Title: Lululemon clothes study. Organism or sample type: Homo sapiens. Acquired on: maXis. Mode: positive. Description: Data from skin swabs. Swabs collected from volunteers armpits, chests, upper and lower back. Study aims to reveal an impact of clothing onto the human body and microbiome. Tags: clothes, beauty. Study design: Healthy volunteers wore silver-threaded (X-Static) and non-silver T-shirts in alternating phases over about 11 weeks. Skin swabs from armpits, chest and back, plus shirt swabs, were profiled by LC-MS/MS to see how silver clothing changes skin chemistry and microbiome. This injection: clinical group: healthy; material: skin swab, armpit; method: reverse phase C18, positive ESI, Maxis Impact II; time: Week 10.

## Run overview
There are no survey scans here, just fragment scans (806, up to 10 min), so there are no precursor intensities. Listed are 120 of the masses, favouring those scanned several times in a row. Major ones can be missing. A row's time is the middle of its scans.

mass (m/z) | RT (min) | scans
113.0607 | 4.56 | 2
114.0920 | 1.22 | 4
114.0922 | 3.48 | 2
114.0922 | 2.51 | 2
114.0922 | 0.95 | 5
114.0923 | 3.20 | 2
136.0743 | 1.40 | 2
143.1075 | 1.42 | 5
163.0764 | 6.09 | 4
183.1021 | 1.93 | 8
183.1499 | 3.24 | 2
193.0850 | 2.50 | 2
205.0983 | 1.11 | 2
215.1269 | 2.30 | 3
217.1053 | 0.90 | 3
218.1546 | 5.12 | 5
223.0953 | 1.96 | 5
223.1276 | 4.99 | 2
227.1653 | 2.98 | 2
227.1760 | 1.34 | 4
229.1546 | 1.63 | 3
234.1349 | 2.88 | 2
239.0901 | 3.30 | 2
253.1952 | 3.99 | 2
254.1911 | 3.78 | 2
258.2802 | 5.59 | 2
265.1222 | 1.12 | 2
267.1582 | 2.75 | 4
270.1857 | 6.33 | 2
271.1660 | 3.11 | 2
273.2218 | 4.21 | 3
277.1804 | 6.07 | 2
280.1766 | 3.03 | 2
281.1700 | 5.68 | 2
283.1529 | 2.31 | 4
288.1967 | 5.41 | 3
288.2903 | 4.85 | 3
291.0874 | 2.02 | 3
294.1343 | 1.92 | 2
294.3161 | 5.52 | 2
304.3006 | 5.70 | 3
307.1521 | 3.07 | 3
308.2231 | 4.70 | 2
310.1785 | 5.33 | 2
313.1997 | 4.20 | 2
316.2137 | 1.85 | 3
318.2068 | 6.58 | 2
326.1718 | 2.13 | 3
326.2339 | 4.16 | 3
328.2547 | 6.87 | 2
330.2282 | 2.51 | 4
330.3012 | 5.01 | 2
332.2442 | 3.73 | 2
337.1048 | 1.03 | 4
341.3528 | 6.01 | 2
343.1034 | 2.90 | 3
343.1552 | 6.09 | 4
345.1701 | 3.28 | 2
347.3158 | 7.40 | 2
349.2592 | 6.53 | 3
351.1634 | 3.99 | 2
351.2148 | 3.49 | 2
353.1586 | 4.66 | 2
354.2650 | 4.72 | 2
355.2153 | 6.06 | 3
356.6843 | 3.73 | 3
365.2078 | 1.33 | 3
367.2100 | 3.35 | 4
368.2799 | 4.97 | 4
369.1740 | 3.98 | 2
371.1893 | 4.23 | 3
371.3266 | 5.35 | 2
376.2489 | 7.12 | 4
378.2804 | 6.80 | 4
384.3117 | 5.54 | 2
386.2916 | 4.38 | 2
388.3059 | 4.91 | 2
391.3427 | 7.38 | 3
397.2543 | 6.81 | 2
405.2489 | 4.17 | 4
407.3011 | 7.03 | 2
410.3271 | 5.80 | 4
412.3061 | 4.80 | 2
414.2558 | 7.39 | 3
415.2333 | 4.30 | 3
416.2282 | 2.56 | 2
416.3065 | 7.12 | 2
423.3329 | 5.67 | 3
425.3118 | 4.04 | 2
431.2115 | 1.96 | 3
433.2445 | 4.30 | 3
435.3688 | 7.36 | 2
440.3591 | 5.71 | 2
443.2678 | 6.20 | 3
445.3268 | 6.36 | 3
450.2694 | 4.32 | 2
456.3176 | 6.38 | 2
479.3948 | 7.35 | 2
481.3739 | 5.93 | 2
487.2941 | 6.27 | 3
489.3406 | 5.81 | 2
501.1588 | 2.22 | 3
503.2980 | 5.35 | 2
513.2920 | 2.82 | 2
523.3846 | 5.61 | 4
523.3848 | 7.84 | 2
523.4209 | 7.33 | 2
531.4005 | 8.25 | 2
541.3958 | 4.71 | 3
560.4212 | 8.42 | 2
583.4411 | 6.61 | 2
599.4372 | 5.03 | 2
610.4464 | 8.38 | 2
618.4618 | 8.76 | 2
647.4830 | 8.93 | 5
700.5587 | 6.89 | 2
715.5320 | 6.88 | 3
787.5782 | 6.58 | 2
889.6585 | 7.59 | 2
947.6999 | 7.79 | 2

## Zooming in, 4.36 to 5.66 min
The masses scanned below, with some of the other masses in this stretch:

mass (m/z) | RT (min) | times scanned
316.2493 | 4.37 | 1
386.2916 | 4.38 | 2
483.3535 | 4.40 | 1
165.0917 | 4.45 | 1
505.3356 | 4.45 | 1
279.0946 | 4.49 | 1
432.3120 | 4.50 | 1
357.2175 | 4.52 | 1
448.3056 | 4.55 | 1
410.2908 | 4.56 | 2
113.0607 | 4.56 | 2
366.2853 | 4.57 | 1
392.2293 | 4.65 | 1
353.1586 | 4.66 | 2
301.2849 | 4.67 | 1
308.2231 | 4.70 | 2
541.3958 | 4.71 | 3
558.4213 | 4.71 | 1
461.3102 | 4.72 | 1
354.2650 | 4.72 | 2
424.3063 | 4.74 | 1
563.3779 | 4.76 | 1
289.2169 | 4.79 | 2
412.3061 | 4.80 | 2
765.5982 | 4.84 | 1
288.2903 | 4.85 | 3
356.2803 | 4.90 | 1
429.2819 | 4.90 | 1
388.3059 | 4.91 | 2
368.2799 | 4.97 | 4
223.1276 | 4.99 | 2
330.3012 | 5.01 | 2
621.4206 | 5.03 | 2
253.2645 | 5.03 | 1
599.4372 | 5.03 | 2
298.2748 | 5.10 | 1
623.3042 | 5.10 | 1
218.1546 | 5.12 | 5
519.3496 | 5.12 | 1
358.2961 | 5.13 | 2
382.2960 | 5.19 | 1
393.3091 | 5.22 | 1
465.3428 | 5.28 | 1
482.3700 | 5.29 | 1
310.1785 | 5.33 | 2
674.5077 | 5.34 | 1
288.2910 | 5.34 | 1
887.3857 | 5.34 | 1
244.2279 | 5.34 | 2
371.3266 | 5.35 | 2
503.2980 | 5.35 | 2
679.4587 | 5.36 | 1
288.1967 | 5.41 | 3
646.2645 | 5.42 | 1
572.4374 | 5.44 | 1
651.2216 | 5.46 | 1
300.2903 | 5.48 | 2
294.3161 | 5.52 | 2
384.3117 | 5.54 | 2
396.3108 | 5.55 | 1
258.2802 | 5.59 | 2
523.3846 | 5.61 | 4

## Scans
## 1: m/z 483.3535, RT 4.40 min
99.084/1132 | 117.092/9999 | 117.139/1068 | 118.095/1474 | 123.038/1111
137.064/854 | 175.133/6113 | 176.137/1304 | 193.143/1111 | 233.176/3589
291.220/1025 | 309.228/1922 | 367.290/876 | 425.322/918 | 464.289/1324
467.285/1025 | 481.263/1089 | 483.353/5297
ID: [M+H]+ of C24H50O9, probably PPG (8), CC(O)COC(C)COC(C)COC(C)COC(C)COC(C)COC(C)COC(C)CO. Likely class: Organooxygen compounds.
Assigned peaks:
117.092 C6H13O2+
175.133 C9H19O3+
193.143 C9H21O4+
233.176 C12H25O4+
309.228 C15H33O6+
483.353 C24H51O9+ (precursor)
Ranked candidates for C24H50O9 [M+H]+:
PPG (8), CC(O)COC(C)COC(C)COC(C)COC(C)COC(C)COC(C)COC(C)CO, p=0.83
not listed, p=0.17

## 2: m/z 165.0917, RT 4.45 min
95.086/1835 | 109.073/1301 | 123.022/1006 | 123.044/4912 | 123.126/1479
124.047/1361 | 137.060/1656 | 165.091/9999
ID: Likely formula C10H12O2 ([M+H]+, ion C10H13O2+).
Assigned peaks:
95.086 C7H11+ (C3H2O2 lost)
123.044 C7H7O2+ (C3H6 lost)
137.060 C8H9O2+ (C2H4 lost)
165.091 C10H13O2+ (precursor)
Ranked candidates for C10H12O2 [M+H]+:
2-ethyl-2,3-dihydro-1-benzofuran-4-ol, CCC1Cc2c(O)cccc2O1, p=0.11
not listed, p=0.89

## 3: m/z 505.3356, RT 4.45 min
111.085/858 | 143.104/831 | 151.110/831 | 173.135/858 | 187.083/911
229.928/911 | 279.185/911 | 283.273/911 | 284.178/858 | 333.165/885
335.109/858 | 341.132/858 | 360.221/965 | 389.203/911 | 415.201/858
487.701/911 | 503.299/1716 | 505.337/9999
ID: Appears at about the same time as scan 1, and the two masses fit one molecule, C24H50O9, as [M+H]+ there and [M+Na]+ here. So this ion is probably C24H50NaO9+.

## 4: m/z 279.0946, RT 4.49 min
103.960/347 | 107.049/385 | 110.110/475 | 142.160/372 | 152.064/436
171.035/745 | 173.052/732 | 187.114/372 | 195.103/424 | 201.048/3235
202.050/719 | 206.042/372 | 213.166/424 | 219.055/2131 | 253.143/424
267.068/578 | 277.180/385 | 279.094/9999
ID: [M+H]+ of C18H15OP; best candidate, uncertain: Triphenylphosphine oxide, O=P(c1ccccc1)(c1ccccc1)c1ccccc1.

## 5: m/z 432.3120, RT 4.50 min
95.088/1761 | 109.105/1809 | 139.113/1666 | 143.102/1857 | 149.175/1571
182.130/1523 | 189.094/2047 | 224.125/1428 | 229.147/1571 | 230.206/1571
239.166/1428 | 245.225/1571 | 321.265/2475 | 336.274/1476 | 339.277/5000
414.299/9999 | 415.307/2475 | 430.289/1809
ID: Tentative composition C26H42NO4+.

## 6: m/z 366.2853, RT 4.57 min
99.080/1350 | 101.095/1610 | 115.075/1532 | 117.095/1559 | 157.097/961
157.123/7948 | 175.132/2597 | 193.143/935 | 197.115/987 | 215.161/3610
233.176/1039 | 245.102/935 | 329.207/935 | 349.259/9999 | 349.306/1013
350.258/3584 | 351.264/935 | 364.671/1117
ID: Ion formula C18H40NO6+; adduct and structure open.
Assigned peaks:
99.080 C6H11O+
101.095 C6H13O+
115.075 C6H11O2+
157.123 C9H17O2+
175.132 C9H19O3+
193.143 C9H21O4+
197.115 C11H17O3+
233.176 C12H25O4+
349.259 C18H37O6+ (NH3 lost)
350.258 C17H36NO6+ (CH4 lost)

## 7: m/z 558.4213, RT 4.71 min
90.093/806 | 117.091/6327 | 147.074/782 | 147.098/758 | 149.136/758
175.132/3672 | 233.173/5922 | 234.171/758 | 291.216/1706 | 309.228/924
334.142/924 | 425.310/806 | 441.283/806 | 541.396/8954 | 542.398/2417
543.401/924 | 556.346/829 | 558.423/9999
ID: Ion formula C27H60NO10+; adduct and structure open. This ion alone may not settle the call.
Assigned peaks:
117.091 C6H13O2+
175.132 C9H19O3+
233.173 C12H25O4+
234.171 C11H24NO4+
291.216 C15H31O5+
309.228 C15H33O6+
425.310 C21H45O8+
541.396 C27H57O10+ (NH3 lost)
558.423 C27H60NO10+ (precursor)

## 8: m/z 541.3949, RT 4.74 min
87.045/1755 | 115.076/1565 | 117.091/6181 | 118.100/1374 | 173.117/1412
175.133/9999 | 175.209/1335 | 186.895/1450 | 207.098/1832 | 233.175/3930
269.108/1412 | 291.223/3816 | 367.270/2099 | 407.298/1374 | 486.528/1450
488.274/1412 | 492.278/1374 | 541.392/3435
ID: [M+H]+ of C27H56O10, probably PPG (9), CC(O)COC(C)COC(C)COC(C)COC(C)COC(C)COC(C)COC(C)COC(C)CO. Likely class: Organooxygen compounds.
Assigned peaks:
87.045 C4H7O2+
115.076 C6H11O2+
117.091 C6H13O2+
173.117 C9H17O3+
175.133 C9H19O3+
233.175 C12H25O4+
367.270 C18H39O7+
407.298 C21H43O7+
541.392 C27H57O10+ (precursor)
Ranked candidates for C27H56O10 [M+H]+:
PPG (9), CC(O)COC(C)COC(C)COC(C)COC(C)COC(C)COC(C)COC(C)COC(C)CO, p=0.83
not listed, p=0.17

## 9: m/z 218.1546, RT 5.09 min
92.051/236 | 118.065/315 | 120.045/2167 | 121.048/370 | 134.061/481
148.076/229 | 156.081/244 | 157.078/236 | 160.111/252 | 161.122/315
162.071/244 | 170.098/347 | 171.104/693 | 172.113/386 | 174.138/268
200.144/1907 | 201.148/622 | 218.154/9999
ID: Ion formula C14H20NO+; adduct and structure open.
Assigned peaks:
92.051 C6H6N+
118.065 C8H8N+
120.045 C7H6NO+ (C7H14 lost)
134.061 C8H8NO+ (C6H12 lost)
148.076 C9H10NO+ (C5H10 lost)
156.081 C11H10N+
160.111 C11H14N+ (C3H6O lost)
170.098 C12H12N+
172.113 C12H14N+ (C2H6O lost)
200.144 C14H18N+ (H2O lost)
218.154 C14H20NO+ (precursor)

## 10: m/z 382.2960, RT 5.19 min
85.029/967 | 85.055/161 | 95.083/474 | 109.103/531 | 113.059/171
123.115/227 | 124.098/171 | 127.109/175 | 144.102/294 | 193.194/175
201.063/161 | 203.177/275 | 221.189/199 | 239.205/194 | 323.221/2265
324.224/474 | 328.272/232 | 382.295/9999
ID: Lipid: CAR 15:2 (C22H39NO4, [M+H]+). The chain is known only by its carbons and double bonds.
Assigned peaks:
85.029 C4H5O2+
109.103 C8H13+
113.059 C6H9O2+
123.115 C9H15+
144.102 C7H14NO2+
193.194 C14H25+
203.177 C15H23+
221.189 C15H25O+
323.221 C19H31O4+ (C3H9N lost)
382.295 C22H40NO4+ (precursor)

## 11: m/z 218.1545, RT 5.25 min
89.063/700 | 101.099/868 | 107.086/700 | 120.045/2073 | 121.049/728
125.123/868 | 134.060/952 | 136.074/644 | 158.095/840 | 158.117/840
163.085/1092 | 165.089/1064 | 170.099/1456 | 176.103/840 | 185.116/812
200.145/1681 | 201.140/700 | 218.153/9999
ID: Tentative composition C14H20NO+.

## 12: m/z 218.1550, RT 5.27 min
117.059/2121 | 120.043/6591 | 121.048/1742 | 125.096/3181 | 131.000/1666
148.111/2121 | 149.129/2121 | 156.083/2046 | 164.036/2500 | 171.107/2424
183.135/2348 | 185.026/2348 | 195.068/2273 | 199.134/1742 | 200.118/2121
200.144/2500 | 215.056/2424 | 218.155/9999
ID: Tentative composition C14H20NO+. This scan alone may not settle the call.

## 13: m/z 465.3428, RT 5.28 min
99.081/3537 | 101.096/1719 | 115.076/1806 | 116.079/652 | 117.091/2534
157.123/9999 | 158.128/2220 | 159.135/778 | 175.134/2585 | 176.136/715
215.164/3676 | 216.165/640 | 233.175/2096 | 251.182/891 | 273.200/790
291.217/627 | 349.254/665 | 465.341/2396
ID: Ion formula C24H49O8+; adduct and structure open.
Assigned peaks:
99.081 C6H11O+
101.096 C6H13O+
115.076 C6H11O2+
117.091 C6H13O2+
157.123 C9H17O2+
175.134 C9H19O3+
215.164 C12H23O3+
233.175 C12H25O4+
291.217 C15H31O5+
349.254 C18H37O6+
465.341 C24H49O8+ (precursor)

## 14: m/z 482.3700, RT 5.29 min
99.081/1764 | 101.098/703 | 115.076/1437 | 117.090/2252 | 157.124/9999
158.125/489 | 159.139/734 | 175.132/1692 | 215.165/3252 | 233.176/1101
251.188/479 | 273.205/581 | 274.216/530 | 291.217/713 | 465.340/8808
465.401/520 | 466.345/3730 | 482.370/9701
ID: Likely formula C24H48O8 ([M+NH4]+, ion C24H52NO8+).
Assigned peaks:
99.081 C6H11O+
101.098 C6H13O+
115.076 C6H11O2+
117.090 C6H13O2+
157.124 C9H17O2+
159.139 C9H19O2+
175.132 C9H19O3+
215.165 C12H23O3+
233.176 C12H25O4+
291.217 C15H31O5+
465.340 C24H49O8+ (NH3 lost)
Ranked candidates for C24H48O8 [M+NH4]+:
CCC(C)(C)C(=O)OCCCOCCCOCCCOCCCOCCCOCCCO, p=0.10
C=CCOCC(C)OCC(C)OCC(C)OCC(C)OCC(C)OCC(C)OCC(C)O (in silico), p=0.09
not listed, p=0.81

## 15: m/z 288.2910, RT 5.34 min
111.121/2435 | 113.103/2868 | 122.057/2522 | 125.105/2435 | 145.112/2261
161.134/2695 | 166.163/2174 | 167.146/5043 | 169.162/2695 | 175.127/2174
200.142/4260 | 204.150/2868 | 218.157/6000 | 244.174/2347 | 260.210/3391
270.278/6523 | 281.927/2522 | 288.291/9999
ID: Tentative composition C17H38NO2+. This scan alone may not settle the call. Much of the strong signal is not assigned to this ion.

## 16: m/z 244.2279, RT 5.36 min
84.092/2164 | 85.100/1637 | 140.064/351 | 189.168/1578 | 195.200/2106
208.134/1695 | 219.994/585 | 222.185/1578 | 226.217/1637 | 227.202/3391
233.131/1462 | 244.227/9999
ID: Tentative composition C14H30NO2+.
Assigned peaks:
85.100 C6H13+
226.217 C14H28NO+ (H2O lost)
227.202 C14H27O2+ (NH3 lost)
244.227 C14H30NO2+ (precursor)
Ranked candidates for C14H29NO2 [M+H]+:
N-lauroylethanolamine, CCCCCCCCCCCC(=O)NCCO, p=0.27
1-amino-2-hydroxytetradecan-3-one, CCCCCCCCCCCC(=O)C(O)CN, p=0.04
not listed, p=0.69

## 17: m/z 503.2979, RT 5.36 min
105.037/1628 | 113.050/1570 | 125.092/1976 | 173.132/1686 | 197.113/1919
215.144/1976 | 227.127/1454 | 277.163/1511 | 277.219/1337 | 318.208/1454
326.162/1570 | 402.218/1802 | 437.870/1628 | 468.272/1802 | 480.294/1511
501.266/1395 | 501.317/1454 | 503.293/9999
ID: Appears at about the same time as scan 14, and the two masses fit one molecule, C24H48O8, as [M+NH4]+ there and [M+K]+ here. That would make the ion C24H48KO8+.

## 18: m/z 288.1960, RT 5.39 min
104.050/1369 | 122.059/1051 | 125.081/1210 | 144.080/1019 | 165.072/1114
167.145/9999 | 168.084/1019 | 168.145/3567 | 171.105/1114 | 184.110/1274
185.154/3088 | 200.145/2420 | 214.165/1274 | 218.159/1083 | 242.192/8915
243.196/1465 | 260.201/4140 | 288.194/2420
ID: Tentative composition C18H26NO2+.
Assigned peaks:
104.050 C7H6N+
122.059 C7H8NO+
144.080 C10H10N+
167.145 C11H19O+
184.110 C13H14N+
185.154 C11H21O2+
200.145 C14H18N+ (C4H8O2 lost)
242.192 C17H24N+ (CH2O2 lost)
260.201 C17H26NO+ (CO lost)
288.194 C18H26NO2+ (precursor)

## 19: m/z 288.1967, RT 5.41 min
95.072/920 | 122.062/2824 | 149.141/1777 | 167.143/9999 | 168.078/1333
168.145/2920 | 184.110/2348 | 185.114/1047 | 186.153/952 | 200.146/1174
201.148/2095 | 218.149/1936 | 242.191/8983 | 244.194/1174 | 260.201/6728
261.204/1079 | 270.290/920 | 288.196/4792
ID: Tentative composition C18H26NO2+.
Assigned peaks:
122.062 C7H8NO+
167.143 C11H19O+
184.110 C13H14N+
242.191 C17H24N+ (CH2O2 lost)
260.201 C17H26NO+ (CO lost)
288.196 C18H26NO2+ (precursor)

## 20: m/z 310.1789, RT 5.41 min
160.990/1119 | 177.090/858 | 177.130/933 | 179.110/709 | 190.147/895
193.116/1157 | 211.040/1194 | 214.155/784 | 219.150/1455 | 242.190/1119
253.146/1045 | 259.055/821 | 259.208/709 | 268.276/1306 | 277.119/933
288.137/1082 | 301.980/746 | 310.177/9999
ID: Ion formula C18H25NNaO2+; adduct and structure open. This ion alone may not settle the call.

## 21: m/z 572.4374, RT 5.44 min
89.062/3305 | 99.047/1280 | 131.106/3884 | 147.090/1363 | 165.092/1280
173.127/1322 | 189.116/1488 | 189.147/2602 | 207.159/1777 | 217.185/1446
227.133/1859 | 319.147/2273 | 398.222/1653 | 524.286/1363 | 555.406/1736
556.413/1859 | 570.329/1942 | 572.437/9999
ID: Tentative composition C28H62NO10+. The call may need more than this one scan.

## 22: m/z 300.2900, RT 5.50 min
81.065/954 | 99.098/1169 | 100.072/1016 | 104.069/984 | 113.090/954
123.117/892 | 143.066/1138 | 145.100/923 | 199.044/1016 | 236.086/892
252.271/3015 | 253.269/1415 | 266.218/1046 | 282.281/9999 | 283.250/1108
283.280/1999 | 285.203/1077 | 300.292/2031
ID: Ion formula C18H38NO2+; adduct and structure open.
Assigned peaks:
123.117 C9H15+
252.271 C17H34N+ (CH4O2 lost)
282.281 C18H36NO+ (H2O lost)
300.292 C18H38NO2+ (precursor)

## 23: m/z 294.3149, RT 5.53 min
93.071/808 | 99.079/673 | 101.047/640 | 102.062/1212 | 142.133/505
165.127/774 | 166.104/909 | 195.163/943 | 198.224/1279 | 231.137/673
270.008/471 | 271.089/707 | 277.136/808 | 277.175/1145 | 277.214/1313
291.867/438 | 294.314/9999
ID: Tentative composition C20H40N+. This scan alone may not settle the call.

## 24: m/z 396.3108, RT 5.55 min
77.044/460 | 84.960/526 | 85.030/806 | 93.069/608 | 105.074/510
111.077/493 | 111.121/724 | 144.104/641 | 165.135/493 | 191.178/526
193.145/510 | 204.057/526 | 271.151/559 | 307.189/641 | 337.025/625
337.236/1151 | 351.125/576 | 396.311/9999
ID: Level 3: CAR 16:2 | C23H41NO4 | [M+H]+.
Assigned peaks:
85.030 C4H5O2+
93.069 C7H9+
144.104 C7H14NO2+
191.178 C14H23+
193.145 C9H21O4+
337.236 C20H33O4+ (C3H9N lost)
396.311 C23H42NO4+ (precursor)

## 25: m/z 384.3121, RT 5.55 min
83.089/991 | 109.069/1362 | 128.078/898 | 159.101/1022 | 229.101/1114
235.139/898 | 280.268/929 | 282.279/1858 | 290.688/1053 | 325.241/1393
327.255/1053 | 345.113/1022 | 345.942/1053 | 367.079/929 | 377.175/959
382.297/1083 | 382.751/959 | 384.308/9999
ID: Tentative composition C22H42NO4+. This scan alone may not settle the call.

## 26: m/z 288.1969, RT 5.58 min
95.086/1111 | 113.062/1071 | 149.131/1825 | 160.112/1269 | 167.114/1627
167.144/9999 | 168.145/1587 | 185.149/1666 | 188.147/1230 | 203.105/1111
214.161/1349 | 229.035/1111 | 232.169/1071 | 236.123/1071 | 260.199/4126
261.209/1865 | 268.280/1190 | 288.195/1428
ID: Tentative composition C18H26NO2+. This scan alone may not settle the call.
Assigned peaks:
95.086 C7H11+
149.131 C11H17+
160.112 C11H14N+
167.144 C11H19O+
203.105 C13H15O2+ (C5H11N lost)
214.161 C15H20N+ (C3H6O2 lost)
232.169 C15H22NO+ (C3H4O lost)
260.199 C17H26NO+ (CO lost)
288.195 C18H26NO2+ (precursor)

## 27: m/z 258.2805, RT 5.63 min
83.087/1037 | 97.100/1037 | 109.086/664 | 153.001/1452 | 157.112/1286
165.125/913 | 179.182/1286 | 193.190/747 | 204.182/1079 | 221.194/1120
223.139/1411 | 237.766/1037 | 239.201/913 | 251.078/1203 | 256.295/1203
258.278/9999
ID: Tentative composition C16H36NO+. This scan alone may not settle the call.

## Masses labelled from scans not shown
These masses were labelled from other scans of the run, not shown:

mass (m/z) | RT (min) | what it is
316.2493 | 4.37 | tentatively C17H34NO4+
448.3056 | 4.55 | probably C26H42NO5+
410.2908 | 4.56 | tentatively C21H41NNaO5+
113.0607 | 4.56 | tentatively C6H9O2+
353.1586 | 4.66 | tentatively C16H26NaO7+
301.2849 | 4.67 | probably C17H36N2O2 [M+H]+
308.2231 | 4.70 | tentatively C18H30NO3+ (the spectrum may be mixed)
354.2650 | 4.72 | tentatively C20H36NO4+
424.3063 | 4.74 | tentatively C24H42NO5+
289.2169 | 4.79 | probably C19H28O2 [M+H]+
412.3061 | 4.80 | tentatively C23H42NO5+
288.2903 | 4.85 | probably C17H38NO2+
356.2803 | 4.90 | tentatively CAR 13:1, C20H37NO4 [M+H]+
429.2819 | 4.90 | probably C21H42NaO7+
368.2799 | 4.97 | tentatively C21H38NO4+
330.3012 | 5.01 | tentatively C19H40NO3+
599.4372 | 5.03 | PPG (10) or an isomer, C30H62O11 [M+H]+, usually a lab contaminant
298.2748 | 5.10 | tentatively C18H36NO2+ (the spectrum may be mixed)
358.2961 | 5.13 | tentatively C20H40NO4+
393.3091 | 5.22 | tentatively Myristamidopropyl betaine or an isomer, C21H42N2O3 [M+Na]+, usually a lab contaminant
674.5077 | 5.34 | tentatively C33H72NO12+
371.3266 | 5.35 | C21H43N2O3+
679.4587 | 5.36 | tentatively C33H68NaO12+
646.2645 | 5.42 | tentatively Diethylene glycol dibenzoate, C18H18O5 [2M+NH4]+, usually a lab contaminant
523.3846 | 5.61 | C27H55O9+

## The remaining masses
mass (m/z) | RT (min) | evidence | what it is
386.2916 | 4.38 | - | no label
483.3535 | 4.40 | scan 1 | likely PPG (8), C24H50O9 [M+H]+, usually a lab contaminant
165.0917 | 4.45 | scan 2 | probably C10H12O2 [M+H]+
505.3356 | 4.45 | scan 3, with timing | probably [M+Na]+ of the molecule that gives 483.3535 (likely PPG (8)), usually a lab contaminant
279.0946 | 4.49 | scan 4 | tentatively Triphenylphosphine oxide, C18H15OP [M+H]+, usually a lab contaminant
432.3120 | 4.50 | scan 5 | tentatively C26H42NO4+
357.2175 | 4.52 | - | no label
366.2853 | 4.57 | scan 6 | C18H40NO6+
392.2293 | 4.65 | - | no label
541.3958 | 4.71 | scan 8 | likely PPG (9), C27H56O10 [M+H]+, usually a lab contaminant
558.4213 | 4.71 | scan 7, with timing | probably [M+NH4]+ of the molecule that gives 541.3958 (likely PPG (9)), usually a lab contaminant
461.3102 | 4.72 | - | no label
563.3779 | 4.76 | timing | probably [M+Na]+ of the molecule that gives 541.3958 (likely PPG (9)), usually a lab contaminant
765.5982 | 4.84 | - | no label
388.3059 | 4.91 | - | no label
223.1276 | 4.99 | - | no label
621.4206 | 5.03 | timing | probably [M+Na]+ of the molecule that gives 599.4372 (PPG (10) or an isomer), usually a lab contaminant
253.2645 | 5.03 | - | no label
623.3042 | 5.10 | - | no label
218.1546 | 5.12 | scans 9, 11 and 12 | C14H20NO+
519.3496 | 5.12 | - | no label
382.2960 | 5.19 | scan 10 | CAR 15:2, C22H39NO4 [M+H]+
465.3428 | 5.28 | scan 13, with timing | probably [M+H]+ of the molecule that gives 482.3700 (C24H48O8)
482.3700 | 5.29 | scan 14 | probably C24H48O8 [M+NH4]+
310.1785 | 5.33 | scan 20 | probably C18H25NNaO2+
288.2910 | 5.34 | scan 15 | tentatively C17H38NO2+ (the spectrum may be mixed)
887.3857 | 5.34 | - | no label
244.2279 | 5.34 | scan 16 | tentatively C14H30NO2+
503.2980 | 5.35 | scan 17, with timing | probably [M+K]+ of the molecule that gives 482.3700 (C24H48O8)
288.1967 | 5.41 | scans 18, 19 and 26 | tentatively C18H26NO2+
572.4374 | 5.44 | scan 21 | tentatively C28H62NO10+
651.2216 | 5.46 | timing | probably [2M+Na]+ of the molecule that gives 646.2645 (tentatively Diethylene glycol dibenzoate), usually a lab contaminant
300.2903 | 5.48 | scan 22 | C18H38NO2+
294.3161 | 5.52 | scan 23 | tentatively C20H40N+
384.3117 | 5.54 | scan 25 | tentatively C22H42NO4+
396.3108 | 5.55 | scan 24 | CAR 16:2, C23H41NO4 [M+H]+
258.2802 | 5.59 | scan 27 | tentatively C16H36NO+

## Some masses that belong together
- At 4.40 min, 2 masses probably come from one molecule, likely PPG (8) (C24H50O9), usually a lab contaminant: 483.3535 [M+H]+ and 505.3356 [M+Na]+.
- At 4.71 min, 3 masses probably come from one molecule, likely PPG (9) (C27H56O10), usually a lab contaminant: 541.3958 [M+H]+, 563.3779 [M+Na]+ and 558.4213 [M+NH4]+.
- At 5.03 min, 2 masses probably come from one molecule, PPG (10) or an isomer (C30H62O11), usually a lab contaminant: 599.4372 [M+H]+ and 621.4206 [M+Na]+.
- At 5.29 min, 3 masses probably come from one molecule, C24H48O8: 482.3700 [M+NH4]+, 465.3428 [M+H]+ and 503.2980 [M+K]+.
- At 5.42 min, 2 masses probably come from one molecule, tentatively Diethylene glycol dibenzoate (C18H18O5), usually a lab contaminant: 646.2645 [2M+NH4]+ and 651.2216 [2M+Na]+.